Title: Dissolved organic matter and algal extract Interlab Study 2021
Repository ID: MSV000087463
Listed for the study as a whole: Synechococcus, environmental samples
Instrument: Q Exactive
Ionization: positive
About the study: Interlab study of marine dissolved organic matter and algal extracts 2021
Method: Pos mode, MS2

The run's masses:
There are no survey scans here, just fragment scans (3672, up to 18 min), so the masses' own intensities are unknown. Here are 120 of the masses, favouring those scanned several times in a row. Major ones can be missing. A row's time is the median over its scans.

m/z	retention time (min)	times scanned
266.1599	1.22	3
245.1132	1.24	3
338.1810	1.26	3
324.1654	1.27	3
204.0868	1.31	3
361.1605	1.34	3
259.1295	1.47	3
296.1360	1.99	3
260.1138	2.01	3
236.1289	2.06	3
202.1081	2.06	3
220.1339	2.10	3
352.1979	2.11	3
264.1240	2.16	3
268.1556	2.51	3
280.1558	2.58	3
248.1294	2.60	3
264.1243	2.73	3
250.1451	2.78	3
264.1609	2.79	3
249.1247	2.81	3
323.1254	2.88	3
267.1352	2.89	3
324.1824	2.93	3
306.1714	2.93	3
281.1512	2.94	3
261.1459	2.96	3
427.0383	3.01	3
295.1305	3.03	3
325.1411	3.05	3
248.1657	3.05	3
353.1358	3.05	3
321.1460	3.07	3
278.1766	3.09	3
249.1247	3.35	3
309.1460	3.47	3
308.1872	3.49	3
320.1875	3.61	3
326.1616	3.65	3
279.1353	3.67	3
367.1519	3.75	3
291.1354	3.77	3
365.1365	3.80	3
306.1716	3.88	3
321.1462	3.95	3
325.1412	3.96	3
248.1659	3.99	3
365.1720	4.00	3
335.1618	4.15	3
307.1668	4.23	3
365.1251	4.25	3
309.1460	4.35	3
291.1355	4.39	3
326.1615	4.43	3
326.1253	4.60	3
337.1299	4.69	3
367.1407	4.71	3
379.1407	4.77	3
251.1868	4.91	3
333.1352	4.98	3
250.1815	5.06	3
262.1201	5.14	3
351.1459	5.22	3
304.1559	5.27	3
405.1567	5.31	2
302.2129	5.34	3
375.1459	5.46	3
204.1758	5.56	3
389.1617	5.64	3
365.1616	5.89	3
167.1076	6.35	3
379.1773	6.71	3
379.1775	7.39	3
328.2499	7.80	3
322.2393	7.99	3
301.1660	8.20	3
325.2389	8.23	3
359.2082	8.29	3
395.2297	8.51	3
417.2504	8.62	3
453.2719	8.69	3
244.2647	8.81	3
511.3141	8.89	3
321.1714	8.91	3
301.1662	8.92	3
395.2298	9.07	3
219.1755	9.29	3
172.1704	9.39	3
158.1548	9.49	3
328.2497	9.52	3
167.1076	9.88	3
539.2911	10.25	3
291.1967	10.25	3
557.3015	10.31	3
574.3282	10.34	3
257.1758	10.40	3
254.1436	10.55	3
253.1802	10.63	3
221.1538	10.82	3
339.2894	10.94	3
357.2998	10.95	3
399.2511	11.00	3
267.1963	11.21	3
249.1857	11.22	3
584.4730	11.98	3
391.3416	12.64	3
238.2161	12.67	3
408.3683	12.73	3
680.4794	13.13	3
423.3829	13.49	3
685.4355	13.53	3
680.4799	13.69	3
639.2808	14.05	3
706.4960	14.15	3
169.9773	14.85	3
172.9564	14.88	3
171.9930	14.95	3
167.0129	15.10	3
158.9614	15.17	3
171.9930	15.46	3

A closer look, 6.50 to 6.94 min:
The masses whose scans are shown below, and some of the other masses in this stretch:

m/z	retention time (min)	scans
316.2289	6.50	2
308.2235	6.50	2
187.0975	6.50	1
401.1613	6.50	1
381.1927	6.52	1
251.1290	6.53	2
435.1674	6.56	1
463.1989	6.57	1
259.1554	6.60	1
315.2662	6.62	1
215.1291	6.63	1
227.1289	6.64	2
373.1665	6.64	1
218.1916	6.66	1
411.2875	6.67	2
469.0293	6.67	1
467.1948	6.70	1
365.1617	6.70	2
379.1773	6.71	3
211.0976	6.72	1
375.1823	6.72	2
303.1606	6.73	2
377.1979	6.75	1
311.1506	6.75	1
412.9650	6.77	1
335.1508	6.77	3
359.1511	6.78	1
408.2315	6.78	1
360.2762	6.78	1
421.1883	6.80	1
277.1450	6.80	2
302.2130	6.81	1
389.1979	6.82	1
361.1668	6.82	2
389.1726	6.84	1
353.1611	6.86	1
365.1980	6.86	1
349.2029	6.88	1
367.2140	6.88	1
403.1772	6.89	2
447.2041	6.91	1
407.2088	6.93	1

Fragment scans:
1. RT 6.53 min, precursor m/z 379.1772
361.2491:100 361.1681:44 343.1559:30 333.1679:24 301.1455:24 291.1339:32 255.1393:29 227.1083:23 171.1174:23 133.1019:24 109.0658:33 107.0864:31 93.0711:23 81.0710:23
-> Likely formula C20H26O7 ([M+H]+, ion C20H27O7+).
Assigned peaks: 361.1681 = C20H25O6+ loss of H2O; 343.1559 = C20H23O5+ loss of 2 H2O; 301.1455 = C18H21O4+ loss of C2H6O3; 255.1393 = C17H19O2+; 227.1083 = C15H15O2+; 171.1174 = C13H15+; 109.0658 = C7H9O+; 107.0864 = C8H11+; 93.0711 = C7H9+; 81.0710 = C6H9+

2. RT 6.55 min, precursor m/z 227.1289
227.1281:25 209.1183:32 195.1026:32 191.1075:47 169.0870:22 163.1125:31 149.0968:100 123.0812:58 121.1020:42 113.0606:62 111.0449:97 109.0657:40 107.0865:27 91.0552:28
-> Likely formula C12H18O4 ([M+H]+, ion C12H19O4+).
Assigned peaks: 227.1281 = C12H19O4+ precursor; 209.1183 = C12H17O3+ loss of H2O; 195.1026 = C11H15O3+ loss of CH4O; 191.1075 = C12H15O2+ loss of 2 H2O; 169.0870 = C9H13O3+ loss of C3H6O; 163.1125 = C11H15O+ loss of CH2O2 + H2O; 149.0968 = C10H13O+ loss of C2H6O3; 113.0606 = C6H9O2+; 111.0449 = C6H7O2+; 109.0657 = C7H9O+; 107.0865 = C8H11+; 91.0552 = C7H7+

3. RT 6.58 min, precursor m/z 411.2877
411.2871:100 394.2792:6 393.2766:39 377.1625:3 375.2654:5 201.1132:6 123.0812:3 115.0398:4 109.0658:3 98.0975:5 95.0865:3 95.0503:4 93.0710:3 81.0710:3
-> Best ion formula, uncertain: C22H39N2O5+.
Assigned peaks: 411.2871 = C22H39N2O5+ precursor; 393.2766 = C22H37N2O4+ loss of H2O; 375.2654 = C22H35N2O3+ loss of 2 H2O; 201.1132 = C10H17O4+; 115.0398 = C5H7O3+; 109.0658 = C7H9O+; 98.0975 = C6H12N+; 95.0865 = C7H11+; 95.0503 = C6H7O+; 93.0710 = C7H9+; 81.0710 = C6H9+

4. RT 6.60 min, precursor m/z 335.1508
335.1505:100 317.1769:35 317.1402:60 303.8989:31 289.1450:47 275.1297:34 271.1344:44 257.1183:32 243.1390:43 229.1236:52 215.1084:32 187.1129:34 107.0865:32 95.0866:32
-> The ion is C18H23O6+.
Assigned peaks: 335.1505 = C18H23O6+ precursor; 317.1402 = C18H21O5+ loss of H2O; 289.1450 = C17H21O4+ loss of CH2O2; 275.1297 = C16H19O4+ loss of C2H4O2; 271.1344 = C17H19O3+ loss of CH2O2 + H2O; 257.1183 = C16H17O3+ loss of C2H6O3; 243.1390 = C16H19O2+ loss of C2H4O4; 229.1236 = C15H17O2+; 215.1084 = C14H15O2+; 187.1129 = C13H15O+; 107.0865 = C8H11+; 95.0866 = C7H11+

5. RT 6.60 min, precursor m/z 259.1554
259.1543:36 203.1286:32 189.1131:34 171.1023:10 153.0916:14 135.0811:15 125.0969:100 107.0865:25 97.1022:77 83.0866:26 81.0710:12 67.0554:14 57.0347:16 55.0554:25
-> Likely formula C13H22O5 ([M+H]+, ion C13H23O5+).
Chance of each structure for C13H22O5 [M+H]+: COC(=O)CCCCCCCC(=O)OCC1CO1 (in silico) (5%); 9-[(3-methyloxiran-2-yl)methoxy]-9-oxononanoic acid, CC1OC1COC(=O)CCCCCCCC(=O)O (4%); 10-(oxiran-2-ylmethoxy)-10-oxodecanoic acid, O=C(O)CCCCCCCCC(=O)OCC1CO1 (3%); none of these (88%)
Assigned peaks: 259.1543 = C13H23O5+ precursor; 203.1286 = C10H19O4+ loss of C3H4O; 189.1131 = C9H17O4+ loss of C4H6O; 171.1023 = C9H15O3+ loss of C4H8O2; 153.0916 = C9H13O2+; 125.0969 = C8H13O+; 107.0865 = C8H11+; 97.1022 = C7H13+; 83.0866 = C6H11+; 81.0710 = C6H9+; 67.0554 = C5H7+; 57.0347 = C3H5O+; 55.0554 = C4H7+

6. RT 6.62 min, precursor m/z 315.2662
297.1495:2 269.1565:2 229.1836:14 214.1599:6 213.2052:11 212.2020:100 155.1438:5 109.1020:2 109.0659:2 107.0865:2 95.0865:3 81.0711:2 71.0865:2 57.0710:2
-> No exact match. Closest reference: Lauramidopropyl betaine, CCCCCCCCCCCC(=O)NCCC[N+](C)(C)CC(=O)O ([M]+ 343.2955), shifted by -28.0313 (-C2H4). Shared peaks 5, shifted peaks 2. That gives C17H35N2O3+. Treat the relationship as a lead only.
Assigned peaks: 212.2020 = C13H26NO+; 109.1020 = C8H13+; 95.0865 = C7H11+; 81.0711 = C6H9+; 71.0865 = C5H11+; 57.0710 = C4H9+

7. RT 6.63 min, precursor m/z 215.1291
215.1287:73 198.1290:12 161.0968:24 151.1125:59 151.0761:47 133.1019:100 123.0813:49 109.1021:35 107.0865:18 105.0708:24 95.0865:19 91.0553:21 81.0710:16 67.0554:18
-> Likely formula C11H18O4 ([M+H]+, ion C11H19O4+).
Assigned peaks: 215.1287 = C11H19O4+ precursor; 161.0968 = C11H13O+ loss of 3 H2O; 151.1125 = C10H15O+ loss of CH2O2 + H2O; 151.0761 = C9H11O2+; 109.1021 = C8H13+; 107.0865 = C8H11+; 105.0708 = C8H9+; 95.0865 = C7H11+; 91.0553 = C7H7+; 81.0710 = C6H9+; 67.0554 = C5H7+

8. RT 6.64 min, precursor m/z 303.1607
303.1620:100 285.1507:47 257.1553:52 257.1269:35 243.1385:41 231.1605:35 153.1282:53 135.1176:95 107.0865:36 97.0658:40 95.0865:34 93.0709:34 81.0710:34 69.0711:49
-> The ion is C18H23O4+.
Assigned peaks: 303.1620 = C18H23O4+ precursor; 285.1507 = C18H21O3+ loss of H2O; 257.1553 = C17H21O2+ loss of CH2O2; 243.1385 = C16H19O2+ loss of C2H4O2; 153.1282 = C10H17O+; 135.1176 = C10H15+; 107.0865 = C8H11+; 97.0658 = C6H9O+; 95.0865 = C7H11+; 93.0709 = C7H9+; 81.0710 = C6H9+; 69.0711 = C5H9+

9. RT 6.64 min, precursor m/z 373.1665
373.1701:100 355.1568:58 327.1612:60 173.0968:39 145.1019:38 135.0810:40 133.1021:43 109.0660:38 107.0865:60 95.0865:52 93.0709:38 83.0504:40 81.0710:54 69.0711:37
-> The ion is C21H25O6+.
Assigned peaks: 373.1701 = C21H25O6+ precursor; 355.1568 = C21H23O5+ loss of H2O; 327.1612 = C20H23O4+ loss of CH2O2; 173.0968 = C12H13O+; 145.1019 = C11H13+; 109.0660 = C7H9O+; 107.0865 = C8H11+; 95.0865 = C7H11+; 93.0709 = C7H9+; 83.0504 = C5H7O+; 81.0710 = C6H9+; 69.0711 = C5H9+

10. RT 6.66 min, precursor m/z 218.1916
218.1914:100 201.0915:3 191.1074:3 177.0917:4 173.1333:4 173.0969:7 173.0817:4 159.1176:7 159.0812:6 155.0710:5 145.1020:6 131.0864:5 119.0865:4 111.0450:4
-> Best ion formula, uncertain: C15H24N+.

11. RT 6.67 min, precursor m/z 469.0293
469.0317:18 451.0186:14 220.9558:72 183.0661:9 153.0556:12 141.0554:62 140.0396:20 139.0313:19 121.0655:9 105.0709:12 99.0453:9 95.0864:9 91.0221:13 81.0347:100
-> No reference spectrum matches. No formula scored well. Mass differences fit H2O to 451.0186. Small ions: 105.0709 C8H9+, 99.0453 C5H7O2+, 95.0864 C7H11+, 81.0347 C5H5O+.

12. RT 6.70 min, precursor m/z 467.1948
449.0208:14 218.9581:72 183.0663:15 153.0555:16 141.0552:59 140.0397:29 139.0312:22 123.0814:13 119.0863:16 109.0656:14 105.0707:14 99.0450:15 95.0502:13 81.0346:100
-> Likely formula C23H30O10 ([M+H]+, ion C23H31O10+).
Assigned peaks: 183.0663 = C9H11O4+; 153.0555 = C8H9O3+; 141.0552 = C7H9O3+; 119.0863 = C9H11+; 109.0656 = C7H9O+; 105.0707 = C8H9+; 99.0450 = C5H7O2+; 95.0502 = C6H7O+; 81.0346 = C5H5O+

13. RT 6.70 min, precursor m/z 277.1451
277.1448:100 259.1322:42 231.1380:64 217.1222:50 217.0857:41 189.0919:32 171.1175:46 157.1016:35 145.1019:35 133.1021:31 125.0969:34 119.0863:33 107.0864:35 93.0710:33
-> The ion is C16H21O4+.
Assigned peaks: 277.1448 = C16H21O4+ precursor; 231.1380 = C15H19O2+ loss of CH2O2; 189.0919 = C12H13O2+ loss of C4H8O2; 171.1175 = C13H15+; 157.1016 = C12H13+; 145.1019 = C11H13+; 125.0969 = C8H13O+; 119.0863 = C9H11+; 107.0864 = C8H11+; 93.0710 = C7H9+

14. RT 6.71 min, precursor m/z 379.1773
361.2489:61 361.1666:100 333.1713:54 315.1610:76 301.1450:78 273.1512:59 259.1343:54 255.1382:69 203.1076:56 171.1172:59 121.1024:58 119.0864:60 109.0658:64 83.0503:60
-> Likely formula C20H26O7 ([M+H]+, ion C20H27O7+).
Chance of each structure for C20H26O7 [M+H]+: CC1COC2C1C13OC4OC(=O)CC45C(C(C)(C)C)CC(OC1=O)C35C2O (6%); COC1=C(CO)C2CC(=O)OC3CC4CCC(O)C(=O)C4(C)C(C1=O)C32C (4%); Chaparrinone, CC1=CC(=O)C(O)C2(C)C1CC1OC(=O)CC3C(C)C(O)C4(O)OCC13C42 (3%); none of these (87%)
Assigned peaks: 361.1666 = C20H25O6+ loss of H2O; 333.1713 = C19H25O5+ loss of CH2O2; 315.1610 = C19H23O4+ loss of CH2O2 + H2O; 301.1450 = C18H21O4+ loss of C2H6O3; 273.1512 = C17H21O3+; 259.1343 = C16H19O3+; 255.1382 = C17H19O2+; 203.1076 = C13H15O2+; 171.1172 = C13H15+; 119.0864 = C9H11+; 109.0658 = C7H9O+; 83.0503 = C5H7O+

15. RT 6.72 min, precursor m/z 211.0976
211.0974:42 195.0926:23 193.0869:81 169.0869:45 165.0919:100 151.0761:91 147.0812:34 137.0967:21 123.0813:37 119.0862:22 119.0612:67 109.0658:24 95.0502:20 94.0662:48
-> The ion is C11H15O4+.
Assigned peaks: 211.0974 = C11H15O4+ precursor; 193.0869 = C11H13O3+ loss of H2O; 169.0869 = C9H13O3+ loss of C2H2O; 165.0919 = C10H13O2+ loss of CH2O2; 151.0761 = C9H11O2+ loss of C2H4O2; 147.0812 = C10H11O+ loss of CH2O2 + H2O; 137.0967 = C9H13O+ loss of C2H2O3; 119.0862 = C9H11+ loss of C2H4O4; 109.0658 = C7H9O+; 95.0502 = C6H7O+

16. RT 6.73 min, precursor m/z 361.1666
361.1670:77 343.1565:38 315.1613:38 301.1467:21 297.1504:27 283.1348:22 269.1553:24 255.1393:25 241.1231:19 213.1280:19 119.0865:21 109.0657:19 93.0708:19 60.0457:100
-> Likely formula C20H24O6 ([M+H]+, ion C20H25O6+).
Assigned peaks: 361.1670 = C20H25O6+ precursor; 343.1565 = C20H23O5+ loss of H2O; 315.1613 = C19H23O4+ loss of CH2O2; 301.1467 = C18H21O4+ loss of C2H4O2; 297.1504 = C19H21O3+ loss of CH2O2 + H2O; 283.1348 = C18H19O3+ loss of C2H6O3; 269.1553 = C18H21O2+ loss of C2H4O4; 255.1393 = C17H19O2+; 241.1231 = C16H17O2+; 213.1280 = C15H17O+; 119.0865 = C9H11+; 109.0657 = C7H9O+; 93.0708 = C7H9+

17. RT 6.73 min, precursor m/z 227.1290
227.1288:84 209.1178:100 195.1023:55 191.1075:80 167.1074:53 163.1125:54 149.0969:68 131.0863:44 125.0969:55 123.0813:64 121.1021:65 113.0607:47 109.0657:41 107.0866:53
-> Likely formula C12H18O4 ([M+H]+, ion C12H19O4+).
Assigned peaks: 227.1288 = C12H19O4+ precursor; 209.1178 = C12H17O3+ loss of H2O; 195.1023 = C11H15O3+ loss of CH4O; 191.1075 = C12H15O2+ loss of 2 H2O; 167.1074 = C10H15O2+ loss of C2H4O2; 163.1125 = C11H15O+ loss of CH2O2 + H2O; 149.0969 = C10H13O+ loss of C2H6O3; 131.0863 = C10H11+; 125.0969 = C8H13O+; 113.0607 = C6H9O2+; 109.0657 = C7H9O+; 107.0866 = C8H11+

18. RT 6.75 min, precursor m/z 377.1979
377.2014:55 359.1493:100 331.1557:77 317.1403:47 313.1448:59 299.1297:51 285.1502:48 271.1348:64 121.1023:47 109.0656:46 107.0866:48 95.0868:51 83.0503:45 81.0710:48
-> Likely formula C21H28O6 ([M+H]+, ion C21H29O6+).
Assigned peaks: 377.2014 = C21H29O6+ precursor; 331.1557 = C19H23O5+ loss of C2H6O; 317.1403 = C18H21O5+ loss of C3H8O; 313.1448 = C19H21O4+; 299.1297 = C18H19O4+; 285.1502 = C18H21O3+ loss of C3H8O3; 271.1348 = C17H19O3+; 109.0656 = C7H9O+; 107.0866 = C8H11+; 95.0868 = C7H11+; 83.0503 = C5H7O+; 81.0710 = C6H9+

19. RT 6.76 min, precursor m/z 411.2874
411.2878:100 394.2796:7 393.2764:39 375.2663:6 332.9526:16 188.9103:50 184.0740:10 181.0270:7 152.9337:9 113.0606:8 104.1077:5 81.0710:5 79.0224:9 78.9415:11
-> Best ion formula, uncertain: C22H39N2O5+. A better scan would help confirm this.

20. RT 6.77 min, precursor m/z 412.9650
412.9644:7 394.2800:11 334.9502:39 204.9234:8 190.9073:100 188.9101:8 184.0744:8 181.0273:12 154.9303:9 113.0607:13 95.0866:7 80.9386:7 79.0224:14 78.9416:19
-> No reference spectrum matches. No formula scored well. Small ions: 113.0607 C6H9O2+, 95.0866 C7H11+.

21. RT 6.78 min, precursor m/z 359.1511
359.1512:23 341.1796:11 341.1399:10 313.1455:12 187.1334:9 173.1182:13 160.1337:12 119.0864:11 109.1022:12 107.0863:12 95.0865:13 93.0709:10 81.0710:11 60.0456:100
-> Likely formula C20H22O6 ([M+H]+, ion C20H23O6+).

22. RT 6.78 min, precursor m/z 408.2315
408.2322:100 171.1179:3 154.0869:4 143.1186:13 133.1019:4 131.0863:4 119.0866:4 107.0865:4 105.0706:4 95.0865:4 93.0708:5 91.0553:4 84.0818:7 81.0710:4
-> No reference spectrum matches. Tentative formulas, best first: C24H30N3O3+ 0.08. Small ions: 171.1179 C13H15+, 131.0863 C10H11+, 119.0866 C9H11+, 107.0865 C8H11+, 105.0706 C8H9+, 95.0865 C7H11+, 93.0708 C7H9+, 91.0553 C7H7+, 84.0818 C5H10N+, 81.0710 C6H9+.

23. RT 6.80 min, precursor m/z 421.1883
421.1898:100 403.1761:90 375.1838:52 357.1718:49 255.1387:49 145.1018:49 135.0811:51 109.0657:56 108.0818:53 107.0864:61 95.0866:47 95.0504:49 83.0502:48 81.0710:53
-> Best ion formula, uncertain: C22H29O8+.
Assigned peaks: 421.1898 = C22H29O8+ precursor; 403.1761 = C22H27O7+ loss of H2O; 375.1838 = C21H27O6+ loss of CH2O2; 357.1718 = C21H25O5+ loss of CH2O2 + H2O; 255.1387 = C17H19O2+; 145.1018 = C11H13+; 109.0657 = C7H9O+; 107.0864 = C8H11+; 95.0866 = C7H11+; 95.0504 = C6H7O+; 83.0502 = C5H7O+; 81.0710 = C6H9+

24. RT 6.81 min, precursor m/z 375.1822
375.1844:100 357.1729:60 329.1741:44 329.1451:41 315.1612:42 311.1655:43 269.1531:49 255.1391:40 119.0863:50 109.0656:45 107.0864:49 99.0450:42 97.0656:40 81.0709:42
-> Likely formula C21H26O6 ([M+H]+, ion C21H27O6+).
Chance of each structure for C21H26O6 [M+H]+: CC1OC(=O)C2=C1C1CC3OC34C(O)C3(C(C)C)OC3C3OC34C1(C)CC2 (6%); COC1C2(C(C)C)OC2C2OC23C2(C)CCC4=C(COC4=O)C2C2CC13O2 (6%); COC1C2(C(C)C)OC2C2OC23C2(C)CCC4=C(COC4=O)C2CC2OC213 (5%); Picrasin b, COC1=C(C)C2CC(=O)OC3CC4C(C)=CC(O)C(=O)C4(C)C(C1=O)C32C (3%); none of these (80%)
Assigned peaks: 375.1844 = C21H27O6+ precursor; 357.1729 = C21H25O5+ loss of H2O; 315.1612 = C19H23O4+ loss of C2H4O2; 311.1655 = C20H23O3+ loss of CH2O2 + H2O; 255.1391 = C17H19O2+; 119.0863 = C9H11+; 109.0656 = C7H9O+; 107.0864 = C8H11+; 99.0450 = C5H7O2+; 97.0656 = C6H9O+; 81.0709 = C6H9+

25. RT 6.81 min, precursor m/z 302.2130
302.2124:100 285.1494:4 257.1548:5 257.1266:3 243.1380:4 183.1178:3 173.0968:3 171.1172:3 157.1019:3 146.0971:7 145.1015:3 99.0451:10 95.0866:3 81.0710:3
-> Best ion formula, uncertain: C19H28NO2+.
Assigned peaks: 302.2124 = C19H28NO2+ precursor; 257.1548 = C17H21O2+ loss of C2H7N; 243.1380 = C16H19O2+ loss of C3H9N; 183.1178 = C14H15+; 173.0968 = C12H13O+; 171.1172 = C13H15+; 157.1019 = C12H13+; 146.0971 = C10H12N+; 145.1015 = C11H13+; 99.0451 = C5H7O2+; 95.0866 = C7H11+; 81.0710 = C6H9+

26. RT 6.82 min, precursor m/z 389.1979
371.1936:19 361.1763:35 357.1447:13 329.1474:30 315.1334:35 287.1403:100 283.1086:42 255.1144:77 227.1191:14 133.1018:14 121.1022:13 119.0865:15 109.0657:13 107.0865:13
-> Likely formula C22H28O6 ([M+H]+, ion C22H29O6+).

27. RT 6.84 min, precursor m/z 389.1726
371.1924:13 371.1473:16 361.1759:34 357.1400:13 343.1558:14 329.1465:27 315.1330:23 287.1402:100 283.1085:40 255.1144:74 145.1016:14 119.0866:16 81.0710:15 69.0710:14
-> Likely formula C20H24N2O6 ([M+H]+, ion C20H25N2O6+).
Assigned peaks: 361.1759 = C19H25N2O5+ loss of CO; 287.1402 = C16H19N2O3+; 283.1085 = C16H15N2O3+; 255.1144 = C15H15N2O2+; 145.1016 = C11H13+; 119.0866 = C9H11+; 81.0710 = C6H9+; 69.0710 = C5H9+

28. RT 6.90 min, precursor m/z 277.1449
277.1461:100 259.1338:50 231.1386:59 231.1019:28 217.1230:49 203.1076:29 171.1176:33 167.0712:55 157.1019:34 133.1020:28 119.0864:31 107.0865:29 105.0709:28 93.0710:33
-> The ion is C16H21O4+.
Assigned peaks: 277.1461 = C16H21O4+ precursor; 259.1338 = C16H19O3+ loss of H2O; 231.1386 = C15H19O2+ loss of CH2O2; 231.1019 = C14H15O3+ loss of C2H6O; 217.1230 = C14H17O2+ loss of C2H4O2; 203.1076 = C13H15O2+ loss of C3H6O2; 171.1176 = C13H15+; 167.0712 = C9H11O3+; 157.1019 = C12H13+; 119.0864 = C9H11+; 107.0865 = C8H11+; 105.0709 = C8H9+; 93.0710 = C7H9+

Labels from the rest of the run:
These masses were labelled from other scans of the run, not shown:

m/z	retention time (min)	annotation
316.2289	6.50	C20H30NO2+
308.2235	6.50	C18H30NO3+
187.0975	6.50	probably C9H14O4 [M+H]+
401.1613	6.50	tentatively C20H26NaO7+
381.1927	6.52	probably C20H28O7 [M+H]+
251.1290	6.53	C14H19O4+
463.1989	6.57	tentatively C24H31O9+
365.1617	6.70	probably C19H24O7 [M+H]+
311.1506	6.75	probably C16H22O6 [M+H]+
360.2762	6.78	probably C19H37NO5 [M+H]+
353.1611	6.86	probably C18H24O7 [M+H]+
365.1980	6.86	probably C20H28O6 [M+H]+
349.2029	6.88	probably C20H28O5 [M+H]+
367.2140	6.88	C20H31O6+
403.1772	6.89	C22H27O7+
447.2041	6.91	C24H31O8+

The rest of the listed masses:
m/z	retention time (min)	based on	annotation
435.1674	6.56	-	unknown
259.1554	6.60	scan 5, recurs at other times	probably C13H22O5 [M+H]+ (perhaps background, or a peak's tail)
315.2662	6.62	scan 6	C17H35N2O3+
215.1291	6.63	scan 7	probably C11H18O4 [M+H]+
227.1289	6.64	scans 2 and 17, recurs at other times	probably C12H18O4 [M+H]+ (perhaps background, or a peak's tail)
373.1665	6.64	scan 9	C21H25O6+
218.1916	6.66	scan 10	tentatively C15H24N+
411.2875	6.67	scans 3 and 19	tentatively C22H39N2O5+
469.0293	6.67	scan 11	unknown
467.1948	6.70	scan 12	probably C23H30O10 [M+H]+
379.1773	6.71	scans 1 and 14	probably C20H26O7 [M+H]+
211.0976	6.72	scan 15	C11H15O4+
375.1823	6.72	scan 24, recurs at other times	probably C21H26O6 [M+H]+ (perhaps background, or a peak's tail)
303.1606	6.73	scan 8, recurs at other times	C18H23O4+ (perhaps background, or a peak's tail)
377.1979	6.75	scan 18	probably C21H28O6 [M+H]+
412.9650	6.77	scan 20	unknown
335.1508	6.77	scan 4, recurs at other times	C18H23O6+ (perhaps background, or a peak's tail)
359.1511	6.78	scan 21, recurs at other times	probably C20H22O6 [M+H]+ (perhaps background, or a peak's tail)
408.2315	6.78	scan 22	unknown
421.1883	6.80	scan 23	tentatively C22H29O8+
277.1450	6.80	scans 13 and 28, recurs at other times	C16H21O4+ (perhaps background, or a peak's tail)
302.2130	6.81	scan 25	tentatively C19H28NO2+
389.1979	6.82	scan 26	probably C22H28O6 [M+H]+
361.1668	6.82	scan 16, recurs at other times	probably C20H24O6 [M+H]+ (perhaps background, or a peak's tail)
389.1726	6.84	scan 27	probably C20H24N2O6 [M+H]+
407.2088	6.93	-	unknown